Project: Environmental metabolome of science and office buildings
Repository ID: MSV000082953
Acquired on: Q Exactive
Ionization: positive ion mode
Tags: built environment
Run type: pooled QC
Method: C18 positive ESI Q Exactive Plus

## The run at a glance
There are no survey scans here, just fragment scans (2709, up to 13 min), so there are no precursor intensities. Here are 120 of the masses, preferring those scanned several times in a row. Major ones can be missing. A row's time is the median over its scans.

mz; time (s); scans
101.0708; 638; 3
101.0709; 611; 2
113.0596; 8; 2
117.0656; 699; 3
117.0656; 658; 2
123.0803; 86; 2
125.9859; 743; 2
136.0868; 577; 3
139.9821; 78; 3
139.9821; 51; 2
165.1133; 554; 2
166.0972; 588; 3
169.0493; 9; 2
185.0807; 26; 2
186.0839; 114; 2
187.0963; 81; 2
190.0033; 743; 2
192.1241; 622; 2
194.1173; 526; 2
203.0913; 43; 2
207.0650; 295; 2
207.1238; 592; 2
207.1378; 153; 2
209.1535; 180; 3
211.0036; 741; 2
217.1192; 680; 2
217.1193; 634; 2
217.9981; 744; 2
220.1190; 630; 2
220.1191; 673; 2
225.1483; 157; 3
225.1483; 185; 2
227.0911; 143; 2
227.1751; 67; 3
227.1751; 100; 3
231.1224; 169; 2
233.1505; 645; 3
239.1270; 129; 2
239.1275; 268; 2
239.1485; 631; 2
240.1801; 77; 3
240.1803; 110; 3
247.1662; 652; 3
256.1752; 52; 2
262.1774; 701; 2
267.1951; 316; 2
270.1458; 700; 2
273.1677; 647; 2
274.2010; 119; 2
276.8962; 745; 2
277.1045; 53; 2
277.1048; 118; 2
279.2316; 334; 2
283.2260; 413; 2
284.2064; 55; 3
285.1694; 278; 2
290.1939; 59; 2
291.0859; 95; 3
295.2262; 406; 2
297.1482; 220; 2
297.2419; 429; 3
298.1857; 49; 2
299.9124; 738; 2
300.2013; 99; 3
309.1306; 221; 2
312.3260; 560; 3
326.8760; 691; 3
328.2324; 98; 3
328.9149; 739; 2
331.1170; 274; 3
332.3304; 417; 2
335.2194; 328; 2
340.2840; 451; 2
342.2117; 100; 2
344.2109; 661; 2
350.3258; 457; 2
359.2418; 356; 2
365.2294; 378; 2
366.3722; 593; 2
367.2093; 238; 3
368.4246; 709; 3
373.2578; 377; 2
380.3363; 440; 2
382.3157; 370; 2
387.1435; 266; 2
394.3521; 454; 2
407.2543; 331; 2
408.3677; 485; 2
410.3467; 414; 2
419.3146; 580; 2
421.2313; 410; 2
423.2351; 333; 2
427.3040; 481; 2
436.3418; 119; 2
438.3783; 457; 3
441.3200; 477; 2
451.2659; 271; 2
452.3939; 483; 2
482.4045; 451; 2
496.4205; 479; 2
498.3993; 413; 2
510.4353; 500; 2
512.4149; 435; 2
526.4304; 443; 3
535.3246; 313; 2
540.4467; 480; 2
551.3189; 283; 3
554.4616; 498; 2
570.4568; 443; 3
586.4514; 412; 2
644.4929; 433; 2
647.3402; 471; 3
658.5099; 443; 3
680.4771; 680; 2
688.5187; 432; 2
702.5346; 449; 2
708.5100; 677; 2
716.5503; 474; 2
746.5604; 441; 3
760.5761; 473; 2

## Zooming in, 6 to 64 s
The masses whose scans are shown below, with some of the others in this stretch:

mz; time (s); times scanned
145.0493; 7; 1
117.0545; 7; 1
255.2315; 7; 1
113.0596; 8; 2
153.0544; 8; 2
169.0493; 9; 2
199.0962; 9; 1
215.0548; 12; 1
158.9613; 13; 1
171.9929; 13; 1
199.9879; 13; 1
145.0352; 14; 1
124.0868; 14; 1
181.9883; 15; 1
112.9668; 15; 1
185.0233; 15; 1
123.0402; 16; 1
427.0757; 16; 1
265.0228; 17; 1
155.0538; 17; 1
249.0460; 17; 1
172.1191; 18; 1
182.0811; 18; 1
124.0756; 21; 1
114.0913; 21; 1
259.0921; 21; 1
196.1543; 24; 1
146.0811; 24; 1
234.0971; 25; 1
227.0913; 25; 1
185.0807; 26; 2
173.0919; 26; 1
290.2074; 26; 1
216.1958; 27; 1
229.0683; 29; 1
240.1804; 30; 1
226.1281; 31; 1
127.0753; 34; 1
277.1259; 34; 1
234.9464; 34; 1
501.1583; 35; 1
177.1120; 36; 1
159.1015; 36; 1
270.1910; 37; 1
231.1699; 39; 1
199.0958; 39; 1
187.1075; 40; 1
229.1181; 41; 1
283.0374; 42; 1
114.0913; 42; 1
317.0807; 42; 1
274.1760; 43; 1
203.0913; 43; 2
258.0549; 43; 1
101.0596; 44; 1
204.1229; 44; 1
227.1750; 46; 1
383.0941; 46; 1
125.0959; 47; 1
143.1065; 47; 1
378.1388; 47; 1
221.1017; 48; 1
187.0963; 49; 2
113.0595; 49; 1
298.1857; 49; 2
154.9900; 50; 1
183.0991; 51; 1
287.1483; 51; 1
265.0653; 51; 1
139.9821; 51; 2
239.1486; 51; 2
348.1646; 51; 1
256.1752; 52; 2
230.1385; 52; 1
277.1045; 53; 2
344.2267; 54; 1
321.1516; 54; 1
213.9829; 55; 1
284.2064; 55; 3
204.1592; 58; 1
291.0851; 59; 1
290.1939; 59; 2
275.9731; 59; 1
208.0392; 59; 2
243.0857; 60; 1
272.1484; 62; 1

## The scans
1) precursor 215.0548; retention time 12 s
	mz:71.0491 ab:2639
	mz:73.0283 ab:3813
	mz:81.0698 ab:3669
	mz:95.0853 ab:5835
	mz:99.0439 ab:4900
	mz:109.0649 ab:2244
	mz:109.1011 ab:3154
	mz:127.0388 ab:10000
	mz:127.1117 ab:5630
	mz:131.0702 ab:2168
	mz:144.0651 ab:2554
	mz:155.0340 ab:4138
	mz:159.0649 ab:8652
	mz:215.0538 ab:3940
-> Mass differences fit C2H4O2 to 155.0340. Likely formula C9H10O6 ([M+H]+, ion C9H11O6+). Confidence 0.75.

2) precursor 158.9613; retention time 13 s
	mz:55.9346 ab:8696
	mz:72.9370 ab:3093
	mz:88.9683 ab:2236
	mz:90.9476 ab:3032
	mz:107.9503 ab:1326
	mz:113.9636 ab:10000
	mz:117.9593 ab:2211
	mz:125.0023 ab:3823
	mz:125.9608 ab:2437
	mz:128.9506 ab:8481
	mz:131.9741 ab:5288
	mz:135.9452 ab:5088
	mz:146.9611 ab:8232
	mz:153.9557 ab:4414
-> Reads as inorganic or metal-containing ion. Confidence 0.80.

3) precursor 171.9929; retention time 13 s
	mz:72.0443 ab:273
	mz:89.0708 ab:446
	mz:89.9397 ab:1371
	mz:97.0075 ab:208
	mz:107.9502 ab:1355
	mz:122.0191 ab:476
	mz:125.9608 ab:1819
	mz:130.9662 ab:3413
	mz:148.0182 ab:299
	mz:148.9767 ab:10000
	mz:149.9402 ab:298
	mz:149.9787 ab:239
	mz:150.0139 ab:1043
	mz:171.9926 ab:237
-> Reads as inorganic or metal-containing ion. Confidence 0.80.

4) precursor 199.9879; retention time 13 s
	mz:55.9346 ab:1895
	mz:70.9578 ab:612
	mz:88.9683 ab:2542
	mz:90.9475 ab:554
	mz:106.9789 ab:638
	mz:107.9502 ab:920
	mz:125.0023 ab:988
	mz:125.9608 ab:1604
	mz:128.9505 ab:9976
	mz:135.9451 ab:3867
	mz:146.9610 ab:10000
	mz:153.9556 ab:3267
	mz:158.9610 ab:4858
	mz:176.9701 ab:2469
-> Reads as inorganic or metal-containing ion. Confidence 0.80.

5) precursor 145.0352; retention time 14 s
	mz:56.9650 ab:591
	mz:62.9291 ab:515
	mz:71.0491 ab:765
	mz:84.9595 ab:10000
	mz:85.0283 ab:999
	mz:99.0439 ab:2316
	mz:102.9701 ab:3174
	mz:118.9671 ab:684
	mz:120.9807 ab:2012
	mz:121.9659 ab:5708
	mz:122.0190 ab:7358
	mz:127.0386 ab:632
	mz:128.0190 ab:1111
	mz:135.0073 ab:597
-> Low-mass fragments fit 99.0439 C5H7O2+, 85.0283 C4H5O2+, 71.0491 C4H7O+. No formula scored well. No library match.

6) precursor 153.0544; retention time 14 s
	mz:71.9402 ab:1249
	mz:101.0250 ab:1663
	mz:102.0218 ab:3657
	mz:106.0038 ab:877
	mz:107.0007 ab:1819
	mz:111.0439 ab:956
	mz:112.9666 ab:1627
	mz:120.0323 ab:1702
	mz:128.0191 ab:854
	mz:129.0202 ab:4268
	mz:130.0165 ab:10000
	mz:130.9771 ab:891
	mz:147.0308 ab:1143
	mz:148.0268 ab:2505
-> Ion formula probably C8H9O3+. Some main peaks are unassigned, so the spectrum may be mixed.

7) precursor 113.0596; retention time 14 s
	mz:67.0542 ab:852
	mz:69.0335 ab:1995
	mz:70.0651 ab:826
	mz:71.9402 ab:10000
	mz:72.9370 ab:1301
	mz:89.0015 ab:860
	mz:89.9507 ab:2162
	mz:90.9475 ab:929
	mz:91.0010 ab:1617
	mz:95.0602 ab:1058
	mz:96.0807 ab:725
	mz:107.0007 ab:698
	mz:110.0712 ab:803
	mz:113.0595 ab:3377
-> Likely formula C6H8O2 ([M+H]+, ion C6H9O2+).

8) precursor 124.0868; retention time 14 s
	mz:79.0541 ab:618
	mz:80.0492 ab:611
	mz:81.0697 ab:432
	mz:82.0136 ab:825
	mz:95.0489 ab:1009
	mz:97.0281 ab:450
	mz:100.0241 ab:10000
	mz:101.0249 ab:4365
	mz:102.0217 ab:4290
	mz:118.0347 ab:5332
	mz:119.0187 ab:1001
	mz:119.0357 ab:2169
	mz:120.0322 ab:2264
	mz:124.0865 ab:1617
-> Ion formula probably C6H10N3+. The call may need more than this one scan. Some main peaks are unassigned, so the spectrum may be mixed.

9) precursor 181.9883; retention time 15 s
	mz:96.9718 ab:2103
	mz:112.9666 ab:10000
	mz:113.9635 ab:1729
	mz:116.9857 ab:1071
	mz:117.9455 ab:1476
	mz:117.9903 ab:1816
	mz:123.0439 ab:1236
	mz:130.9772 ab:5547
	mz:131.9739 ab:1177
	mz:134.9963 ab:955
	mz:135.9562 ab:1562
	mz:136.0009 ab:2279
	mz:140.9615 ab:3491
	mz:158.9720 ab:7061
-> Reads as inorganic or metal-containing ion. This scan alone may not settle the call. Confidence 0.78.

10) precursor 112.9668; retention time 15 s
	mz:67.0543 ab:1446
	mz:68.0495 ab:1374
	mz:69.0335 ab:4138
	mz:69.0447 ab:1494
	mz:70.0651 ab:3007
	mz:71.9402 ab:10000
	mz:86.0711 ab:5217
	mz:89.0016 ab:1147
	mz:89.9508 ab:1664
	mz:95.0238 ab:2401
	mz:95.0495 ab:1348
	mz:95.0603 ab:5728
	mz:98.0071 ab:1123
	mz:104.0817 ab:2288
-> No formula scored well. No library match.

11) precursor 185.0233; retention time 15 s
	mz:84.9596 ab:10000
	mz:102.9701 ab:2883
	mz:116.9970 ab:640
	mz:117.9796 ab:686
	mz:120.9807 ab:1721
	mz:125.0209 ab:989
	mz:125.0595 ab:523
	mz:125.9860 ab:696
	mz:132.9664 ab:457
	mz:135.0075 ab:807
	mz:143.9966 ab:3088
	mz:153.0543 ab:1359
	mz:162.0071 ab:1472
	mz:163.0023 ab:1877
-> Probably not a sample metabolite as such: calcium adduct ion, CaC5H9N2O3+. Confidence 0.72.

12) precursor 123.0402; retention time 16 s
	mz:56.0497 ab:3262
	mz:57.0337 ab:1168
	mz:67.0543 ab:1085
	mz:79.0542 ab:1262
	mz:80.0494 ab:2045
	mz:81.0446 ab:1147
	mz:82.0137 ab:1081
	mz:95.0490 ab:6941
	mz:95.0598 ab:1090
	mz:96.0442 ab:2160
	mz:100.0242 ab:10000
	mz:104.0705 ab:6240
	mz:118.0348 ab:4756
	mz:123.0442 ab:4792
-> Probably not a sample metabolite as such: magnesium adduct ion, MgC4H7N2O+. This scan alone may not settle the call. Confidence 0.90.

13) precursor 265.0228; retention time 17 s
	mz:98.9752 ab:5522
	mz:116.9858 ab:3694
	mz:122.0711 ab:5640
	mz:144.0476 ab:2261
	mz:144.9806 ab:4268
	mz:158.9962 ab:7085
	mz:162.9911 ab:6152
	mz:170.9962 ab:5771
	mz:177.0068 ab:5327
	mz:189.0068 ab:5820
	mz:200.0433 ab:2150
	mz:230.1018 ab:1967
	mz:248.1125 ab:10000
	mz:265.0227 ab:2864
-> Reads as metal adduct ion. Confidence 0.54.

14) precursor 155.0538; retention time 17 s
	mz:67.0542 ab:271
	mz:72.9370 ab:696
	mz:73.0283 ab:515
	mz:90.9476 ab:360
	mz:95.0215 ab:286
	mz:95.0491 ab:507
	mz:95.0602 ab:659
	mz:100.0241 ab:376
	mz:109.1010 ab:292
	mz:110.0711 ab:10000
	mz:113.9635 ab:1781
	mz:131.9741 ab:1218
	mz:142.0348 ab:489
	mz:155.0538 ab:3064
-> Ion formula probably C3H8N4NaO2+. This scan alone may not settle the call. Some main peaks are unassigned, so the spectrum may be mixed.

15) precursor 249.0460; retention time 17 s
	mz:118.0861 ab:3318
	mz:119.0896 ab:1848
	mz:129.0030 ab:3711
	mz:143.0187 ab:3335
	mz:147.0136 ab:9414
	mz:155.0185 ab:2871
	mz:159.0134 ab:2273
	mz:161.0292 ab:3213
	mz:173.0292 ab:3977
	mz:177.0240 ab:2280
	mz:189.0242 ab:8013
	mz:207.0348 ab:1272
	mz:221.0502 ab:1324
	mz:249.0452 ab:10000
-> Mass differences fit CO to 221.0502, C2H2O to 207.0348, C2H4O2 to 189.0242. No formula scored well. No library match.

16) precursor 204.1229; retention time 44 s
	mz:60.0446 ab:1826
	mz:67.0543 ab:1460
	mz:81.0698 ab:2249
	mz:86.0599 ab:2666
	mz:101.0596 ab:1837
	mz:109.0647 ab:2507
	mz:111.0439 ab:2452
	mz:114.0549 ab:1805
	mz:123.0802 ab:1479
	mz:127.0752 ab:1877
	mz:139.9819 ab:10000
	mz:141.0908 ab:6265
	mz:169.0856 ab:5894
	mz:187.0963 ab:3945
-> Mass differences fit NH3 to 187.0963, H2O + NH3 to 169.0856. The ion is C9H18NO4+. Confidence 1.00.

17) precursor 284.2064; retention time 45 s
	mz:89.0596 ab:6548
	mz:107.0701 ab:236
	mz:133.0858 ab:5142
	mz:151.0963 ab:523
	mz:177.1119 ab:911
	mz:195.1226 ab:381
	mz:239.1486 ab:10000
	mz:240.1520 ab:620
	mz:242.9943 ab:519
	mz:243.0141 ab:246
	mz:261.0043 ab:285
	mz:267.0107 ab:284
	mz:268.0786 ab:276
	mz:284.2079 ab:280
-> Mass differences fit C2H7N to 239.1486. [M+NH4]+ of C12H26O6; best candidate, uncertain: 3,6,9,12,15-Pentaoxaheptadecan-1-ol, CCOCCOCCOCCOCCOCCO. Confidence 0.54. Likely class: Organooxygen compounds.
Chance of each structure for C12H26O6 [M+NH4]+: 3,6,9,12,15-Pentaoxaheptadecan-1-ol, CCOCCOCCOCCOCCOCCO, p=54%; none of these, p=46%

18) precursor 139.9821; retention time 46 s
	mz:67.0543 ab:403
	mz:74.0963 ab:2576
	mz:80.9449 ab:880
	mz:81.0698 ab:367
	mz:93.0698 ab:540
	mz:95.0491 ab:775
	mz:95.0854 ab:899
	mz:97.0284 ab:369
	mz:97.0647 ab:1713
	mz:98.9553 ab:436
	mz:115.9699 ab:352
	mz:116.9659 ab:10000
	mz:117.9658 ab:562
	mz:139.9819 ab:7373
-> No formula scored well. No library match.

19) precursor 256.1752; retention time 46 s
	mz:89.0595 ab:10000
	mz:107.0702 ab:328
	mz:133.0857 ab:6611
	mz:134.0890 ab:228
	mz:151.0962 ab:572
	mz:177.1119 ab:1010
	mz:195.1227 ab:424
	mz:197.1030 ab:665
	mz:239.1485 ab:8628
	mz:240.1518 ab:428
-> pentaethylene glycol, OCCOCCOCCOCCOCCO; C10H22O6, [M+NH4]+. No standard was run. Confidence 0.91. Likely class: Organooxygen compounds.
Chance of each structure for C10H22O6 [M+NH4]+: pentaethylene glycol, OCCOCCOCCOCCOCCO, p=91%; none of these, p=9%

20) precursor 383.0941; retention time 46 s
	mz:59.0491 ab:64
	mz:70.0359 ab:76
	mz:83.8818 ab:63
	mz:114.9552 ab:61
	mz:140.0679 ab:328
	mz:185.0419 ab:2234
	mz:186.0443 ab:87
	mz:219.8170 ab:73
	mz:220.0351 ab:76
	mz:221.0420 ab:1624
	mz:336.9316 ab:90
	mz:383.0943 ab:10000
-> Mass differences fit C6H10O5 to 221.0420. Likely formula C15H20O10 ([M+Na]+, ion C15H20NaO10+). Confidence 0.95.
Chance of each structure for C15H20O10 [M+Na]+: Benzoic acid + 1O, 2MeO, O-Hex, COc1cc(C(=O)OC2OC(CO)C(O)C(O)C2O)cc(OC)c1O, p=11%; Glucosyringic acid, COc1cc(C(=O)O)cc(OC)c1OC1OC(CO)C(O)C(O)C1O, p=10%; COc1cc(C(=O)OC2OC(CO)C(O)C(O)C2O)cc(O)c1OC, p=6%; none of these, p=73%

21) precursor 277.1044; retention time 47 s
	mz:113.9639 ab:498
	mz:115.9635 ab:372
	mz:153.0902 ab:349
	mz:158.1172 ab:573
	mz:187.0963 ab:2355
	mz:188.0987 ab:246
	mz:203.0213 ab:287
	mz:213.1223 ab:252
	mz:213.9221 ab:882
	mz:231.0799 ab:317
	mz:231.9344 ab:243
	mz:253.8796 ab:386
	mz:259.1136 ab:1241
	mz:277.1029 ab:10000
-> Appears at about the same time as scan 19, and the two masses fit one molecule, C10H22O6, as [M+NH4]+ there and [M+K]+ here. So this ion is probably C10H22KO6+.

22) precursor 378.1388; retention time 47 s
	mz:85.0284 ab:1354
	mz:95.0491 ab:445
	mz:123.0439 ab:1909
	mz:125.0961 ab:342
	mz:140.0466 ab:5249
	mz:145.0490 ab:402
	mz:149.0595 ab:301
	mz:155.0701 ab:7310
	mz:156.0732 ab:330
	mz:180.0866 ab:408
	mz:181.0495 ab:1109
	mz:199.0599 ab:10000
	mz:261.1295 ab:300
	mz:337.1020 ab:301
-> Comes out with scan 20, and together they fit one molecule, C15H20O10, as [M+Na]+ there and [M+NH4]+ here. Glucosyringic acid, COc1cc(C(=O)O)cc(OC)c1OC1OC(CO)C(O)C(O)C1O or a close isomer (C15H20O10, [M+NH4]+). Confidence 0.94. Likely class: Tannins.
Chance of each structure for C15H20O10 [M+NH4]+: Glucosyringic acid, COc1cc(C(=O)O)cc(OC)c1OC1OC(CO)C(O)C(O)C1O, p=40%; Benzoic acid + 1O, 2MeO, O-Hex, COc1cc(C(=O)OC2OC(CO)C(O)C(O)C2O)cc(OC)c1O, p=12%; none of these, p=48%

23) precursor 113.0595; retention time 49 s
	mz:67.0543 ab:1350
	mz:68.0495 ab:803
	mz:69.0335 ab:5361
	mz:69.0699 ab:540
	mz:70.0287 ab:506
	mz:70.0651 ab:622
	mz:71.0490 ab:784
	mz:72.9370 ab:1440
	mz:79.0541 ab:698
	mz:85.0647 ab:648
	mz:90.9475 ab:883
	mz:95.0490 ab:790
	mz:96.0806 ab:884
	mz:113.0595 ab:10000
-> Mass differences fit H2O to 95.0490, CO to 85.0647, C2H2O to 71.0490, CH2O2 to 67.0543. Low-mass fragments fit 95.0490 C6H7O+, 71.0490 C4H7O+, 69.0335 C4H5O+, 68.0495 C4H6N+, 67.0543 C5H7+. No formula scored well. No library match.

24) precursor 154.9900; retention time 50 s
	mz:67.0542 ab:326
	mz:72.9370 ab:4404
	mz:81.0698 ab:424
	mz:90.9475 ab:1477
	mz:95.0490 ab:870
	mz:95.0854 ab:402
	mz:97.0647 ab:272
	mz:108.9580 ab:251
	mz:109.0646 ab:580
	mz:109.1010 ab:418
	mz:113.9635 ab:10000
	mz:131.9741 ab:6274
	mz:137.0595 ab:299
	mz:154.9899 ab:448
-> Reads as inorganic or metal-containing ion. Confidence 0.80.

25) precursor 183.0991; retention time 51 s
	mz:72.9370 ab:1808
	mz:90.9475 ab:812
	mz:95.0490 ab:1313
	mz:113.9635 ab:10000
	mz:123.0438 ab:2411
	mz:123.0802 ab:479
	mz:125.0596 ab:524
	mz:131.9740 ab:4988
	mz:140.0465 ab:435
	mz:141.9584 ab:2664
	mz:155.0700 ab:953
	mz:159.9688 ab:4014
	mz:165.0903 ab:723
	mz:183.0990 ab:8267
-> Ion formula probably C6H11N6O+. This scan alone may not settle the call. Some main peaks are unassigned, so the spectrum may be mixed.

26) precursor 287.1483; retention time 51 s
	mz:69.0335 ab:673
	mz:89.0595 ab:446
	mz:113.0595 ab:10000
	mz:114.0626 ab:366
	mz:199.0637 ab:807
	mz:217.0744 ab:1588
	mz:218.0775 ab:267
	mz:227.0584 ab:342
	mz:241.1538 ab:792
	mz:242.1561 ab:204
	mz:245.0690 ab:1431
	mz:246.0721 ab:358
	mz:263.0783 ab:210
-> [M+H]+ of C14H22O6; best candidate, uncertain: C=C(C)C(=O)OCCOCCOCCOC(=O)C(=C)C. Confidence 0.53.
Chance of each structure for C14H22O6 [M+H]+: C=C(C)C(=O)OCCOCCOCCOC(=O)C(=C)C, p=53%; CC=CC(=O)OCCOCCOCCOC(=O)C=CC, p=3%; none of these, p=44%

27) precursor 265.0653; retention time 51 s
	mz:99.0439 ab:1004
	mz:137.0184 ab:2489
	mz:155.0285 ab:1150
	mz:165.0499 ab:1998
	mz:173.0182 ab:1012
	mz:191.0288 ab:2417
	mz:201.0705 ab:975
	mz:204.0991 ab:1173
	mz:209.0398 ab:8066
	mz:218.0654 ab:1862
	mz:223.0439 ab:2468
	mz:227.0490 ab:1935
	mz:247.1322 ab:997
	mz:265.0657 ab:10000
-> Low-mass fragments fit 99.0439 C5H7O2+. No formula scored well. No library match.

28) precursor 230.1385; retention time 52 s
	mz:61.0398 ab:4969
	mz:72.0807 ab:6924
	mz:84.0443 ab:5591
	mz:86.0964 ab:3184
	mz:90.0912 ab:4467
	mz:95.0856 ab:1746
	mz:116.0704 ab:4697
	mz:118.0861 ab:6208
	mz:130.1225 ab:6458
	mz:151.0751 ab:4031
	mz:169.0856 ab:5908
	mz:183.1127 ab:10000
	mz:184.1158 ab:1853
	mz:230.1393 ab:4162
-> Ion formula probably C11H20NO4+. Confidence 0.89.

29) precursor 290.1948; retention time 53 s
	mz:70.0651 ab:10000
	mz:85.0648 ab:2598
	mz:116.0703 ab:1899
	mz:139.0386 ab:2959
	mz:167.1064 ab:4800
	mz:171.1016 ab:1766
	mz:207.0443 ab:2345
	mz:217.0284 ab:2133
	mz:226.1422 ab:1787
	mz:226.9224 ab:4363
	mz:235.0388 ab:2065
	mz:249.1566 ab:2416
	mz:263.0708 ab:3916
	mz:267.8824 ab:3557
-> Low-mass fragments fit 171.1016 C9H15O3+, 116.0703 C5H10NO2+, 85.0648 C5H9O+, 70.0651 C4H8N+. No formula scored well. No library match.

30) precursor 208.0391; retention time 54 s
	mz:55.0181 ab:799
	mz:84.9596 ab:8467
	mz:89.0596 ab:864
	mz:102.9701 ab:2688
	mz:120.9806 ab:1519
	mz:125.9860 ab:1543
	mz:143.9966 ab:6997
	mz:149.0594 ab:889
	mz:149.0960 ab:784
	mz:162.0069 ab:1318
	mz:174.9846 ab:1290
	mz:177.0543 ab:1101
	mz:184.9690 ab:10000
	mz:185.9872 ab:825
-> Low-mass fragments fit 89.0596 C4H9O2+, 55.0181 C3H3O+. No formula scored well. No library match.

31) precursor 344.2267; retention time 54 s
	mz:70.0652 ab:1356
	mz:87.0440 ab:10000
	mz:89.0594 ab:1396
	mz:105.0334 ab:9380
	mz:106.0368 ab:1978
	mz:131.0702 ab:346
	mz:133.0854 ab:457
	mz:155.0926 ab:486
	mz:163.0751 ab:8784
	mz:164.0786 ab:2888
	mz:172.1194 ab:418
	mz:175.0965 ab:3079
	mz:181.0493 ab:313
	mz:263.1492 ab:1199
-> [M+NH4]+ of C14H30O8, probably heptaethylene glycol, OCCOCCOCCOCCOCCOCCOCCO. Confidence 0.75.
Chance of each structure for C14H30O8 [M+NH4]+: heptaethylene glycol, OCCOCCOCCOCCOCCOCCOCCO, p=75%; none of these, p=25%

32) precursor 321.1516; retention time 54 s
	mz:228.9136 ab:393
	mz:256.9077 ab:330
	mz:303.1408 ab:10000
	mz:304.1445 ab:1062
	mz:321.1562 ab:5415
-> Mass differences fit H2O to 303.1408. Ranked ion formulas (unconfirmed): C18H25O3S+, score 0.80. If right, neutral C18H24O3S, [M+H]+. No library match.

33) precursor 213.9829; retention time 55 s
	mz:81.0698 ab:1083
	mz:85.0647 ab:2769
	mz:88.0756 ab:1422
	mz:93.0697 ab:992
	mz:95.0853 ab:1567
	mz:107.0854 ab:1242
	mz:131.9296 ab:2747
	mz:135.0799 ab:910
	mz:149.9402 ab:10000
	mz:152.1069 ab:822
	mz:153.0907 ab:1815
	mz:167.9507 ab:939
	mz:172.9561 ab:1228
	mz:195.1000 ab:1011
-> No formula scored well. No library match.

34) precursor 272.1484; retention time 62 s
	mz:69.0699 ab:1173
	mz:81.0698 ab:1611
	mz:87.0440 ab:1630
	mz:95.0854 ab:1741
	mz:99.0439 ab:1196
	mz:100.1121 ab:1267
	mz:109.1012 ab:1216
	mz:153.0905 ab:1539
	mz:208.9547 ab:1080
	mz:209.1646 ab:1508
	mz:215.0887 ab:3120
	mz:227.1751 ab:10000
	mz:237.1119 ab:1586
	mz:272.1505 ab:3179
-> Mass differences fit H2O + NH3 to 237.1119, C8H13NO5 to 69.0699. The ion is C13H22NO5+. This scan alone may not settle the call.

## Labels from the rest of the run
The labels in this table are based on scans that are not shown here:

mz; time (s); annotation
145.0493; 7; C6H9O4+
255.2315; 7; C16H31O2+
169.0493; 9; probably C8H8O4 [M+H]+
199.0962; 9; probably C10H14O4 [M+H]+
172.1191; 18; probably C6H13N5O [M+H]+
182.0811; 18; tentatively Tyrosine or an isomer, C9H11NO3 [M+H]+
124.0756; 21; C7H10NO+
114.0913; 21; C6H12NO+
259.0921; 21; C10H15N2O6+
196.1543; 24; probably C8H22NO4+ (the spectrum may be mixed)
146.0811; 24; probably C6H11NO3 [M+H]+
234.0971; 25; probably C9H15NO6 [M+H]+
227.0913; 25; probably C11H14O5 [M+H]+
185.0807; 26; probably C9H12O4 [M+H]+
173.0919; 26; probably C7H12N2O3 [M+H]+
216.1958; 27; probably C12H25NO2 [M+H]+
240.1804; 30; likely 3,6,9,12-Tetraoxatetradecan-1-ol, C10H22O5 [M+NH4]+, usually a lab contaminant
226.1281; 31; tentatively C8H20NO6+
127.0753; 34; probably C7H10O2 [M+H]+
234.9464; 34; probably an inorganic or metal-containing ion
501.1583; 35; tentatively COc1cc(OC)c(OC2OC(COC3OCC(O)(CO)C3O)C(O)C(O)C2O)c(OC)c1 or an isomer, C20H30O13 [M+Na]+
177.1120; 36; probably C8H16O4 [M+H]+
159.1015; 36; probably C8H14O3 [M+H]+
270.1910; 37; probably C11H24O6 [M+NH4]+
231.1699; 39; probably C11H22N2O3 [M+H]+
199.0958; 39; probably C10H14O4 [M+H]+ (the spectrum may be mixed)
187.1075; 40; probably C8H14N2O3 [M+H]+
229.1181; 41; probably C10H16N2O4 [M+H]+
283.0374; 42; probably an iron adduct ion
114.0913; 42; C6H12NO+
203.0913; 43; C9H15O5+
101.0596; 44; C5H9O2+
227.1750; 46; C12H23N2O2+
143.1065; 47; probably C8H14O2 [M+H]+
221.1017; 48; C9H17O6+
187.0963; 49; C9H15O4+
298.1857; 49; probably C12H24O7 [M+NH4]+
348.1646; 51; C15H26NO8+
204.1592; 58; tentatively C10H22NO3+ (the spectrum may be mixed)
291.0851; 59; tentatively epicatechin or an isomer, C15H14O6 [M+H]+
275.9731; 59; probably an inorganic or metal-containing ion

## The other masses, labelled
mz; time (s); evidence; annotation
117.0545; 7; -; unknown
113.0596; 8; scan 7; probably C6H8O2 [M+H]+
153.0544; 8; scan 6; tentatively C8H9O3+ (the spectrum may be mixed)
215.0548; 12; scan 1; probably C9H10O6 [M+H]+
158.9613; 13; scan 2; probably an inorganic or metal-containing ion
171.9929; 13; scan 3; probably an inorganic or metal-containing ion
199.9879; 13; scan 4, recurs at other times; probably an inorganic or metal-containing ion (perhaps background, or a peak's tail)
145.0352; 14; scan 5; unknown
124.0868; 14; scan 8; tentatively C6H10N3+ (the spectrum may be mixed)
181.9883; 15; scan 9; probably an inorganic or metal-containing ion
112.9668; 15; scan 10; unknown
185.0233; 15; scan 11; probably a calcium adduct ion
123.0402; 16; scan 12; probably a magnesium adduct ion
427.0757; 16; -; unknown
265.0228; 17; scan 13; probably a metal adduct ion
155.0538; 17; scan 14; tentatively C3H8N4NaO2+ (the spectrum may be mixed)
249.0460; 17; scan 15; unknown
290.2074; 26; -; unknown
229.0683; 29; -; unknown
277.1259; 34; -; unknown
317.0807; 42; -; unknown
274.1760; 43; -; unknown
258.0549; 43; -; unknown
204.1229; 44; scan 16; C9H18NO4+
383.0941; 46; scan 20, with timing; probably [M+Na]+ of the molecule that gives 378.1388 (Glucosyringic acid or an isomer)
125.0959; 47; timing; probably [M+H-H2O]+ of the molecule that gives 143.1065 (C8H14O2)
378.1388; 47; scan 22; Glucosyringic acid or an isomer, C15H20O10 [M+NH4]+
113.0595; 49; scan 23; unknown
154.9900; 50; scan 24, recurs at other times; probably an inorganic or metal-containing ion (perhaps background, or a peak's tail)
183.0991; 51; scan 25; tentatively C6H11N6O+ (the spectrum may be mixed)
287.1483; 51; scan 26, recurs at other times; tentatively C=C(C)C(=O)OCCOCCOCCOC(=O)C(=C)C, C14H22O6 [M+H]+, usually a lab contaminant (perhaps background, or a peak's tail)
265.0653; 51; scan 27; unknown
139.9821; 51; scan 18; unknown
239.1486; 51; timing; probably [M+H]+ of the molecule that gives 256.1752 (pentaethylene glycol), usually a lab contaminant
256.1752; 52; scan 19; pentaethylene glycol, C10H22O6 [M+NH4]+, usually a lab contaminant
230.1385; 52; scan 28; tentatively C11H20NO4+
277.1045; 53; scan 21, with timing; probably [M+K]+ of the molecule that gives 256.1752 (pentaethylene glycol), usually a lab contaminant
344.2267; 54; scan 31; likely heptaethylene glycol, C14H30O8 [M+NH4]+, usually a lab contaminant
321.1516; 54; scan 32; unknown
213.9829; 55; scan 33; unknown
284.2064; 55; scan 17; tentatively 3,6,9,12,15-Pentaoxaheptadecan-1-ol, C12H26O6 [M+NH4]+, usually a lab contaminant
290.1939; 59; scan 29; unknown
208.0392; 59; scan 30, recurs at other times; unknown (perhaps background, or a peak's tail)
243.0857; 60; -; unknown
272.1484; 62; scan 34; probably C13H22NO5+

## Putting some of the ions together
- At 47 s, 2 masses probably come from one molecule, C8H14O2: 143.1065 [M+H]+ and 125.0959 [M+H-H2O]+.
- At 47 s, 2 masses probably come from one molecule, Glucosyringic acid or an isomer (C15H20O10): 378.1388 [M+NH4]+ and 383.0941 [M+Na]+.
- At 52 s, 3 masses probably come from one molecule, pentaethylene glycol (C10H22O6), usually a lab contaminant: 256.1752 [M+NH4]+, 239.1486 [M+H]+ and 277.1045 [M+K]+.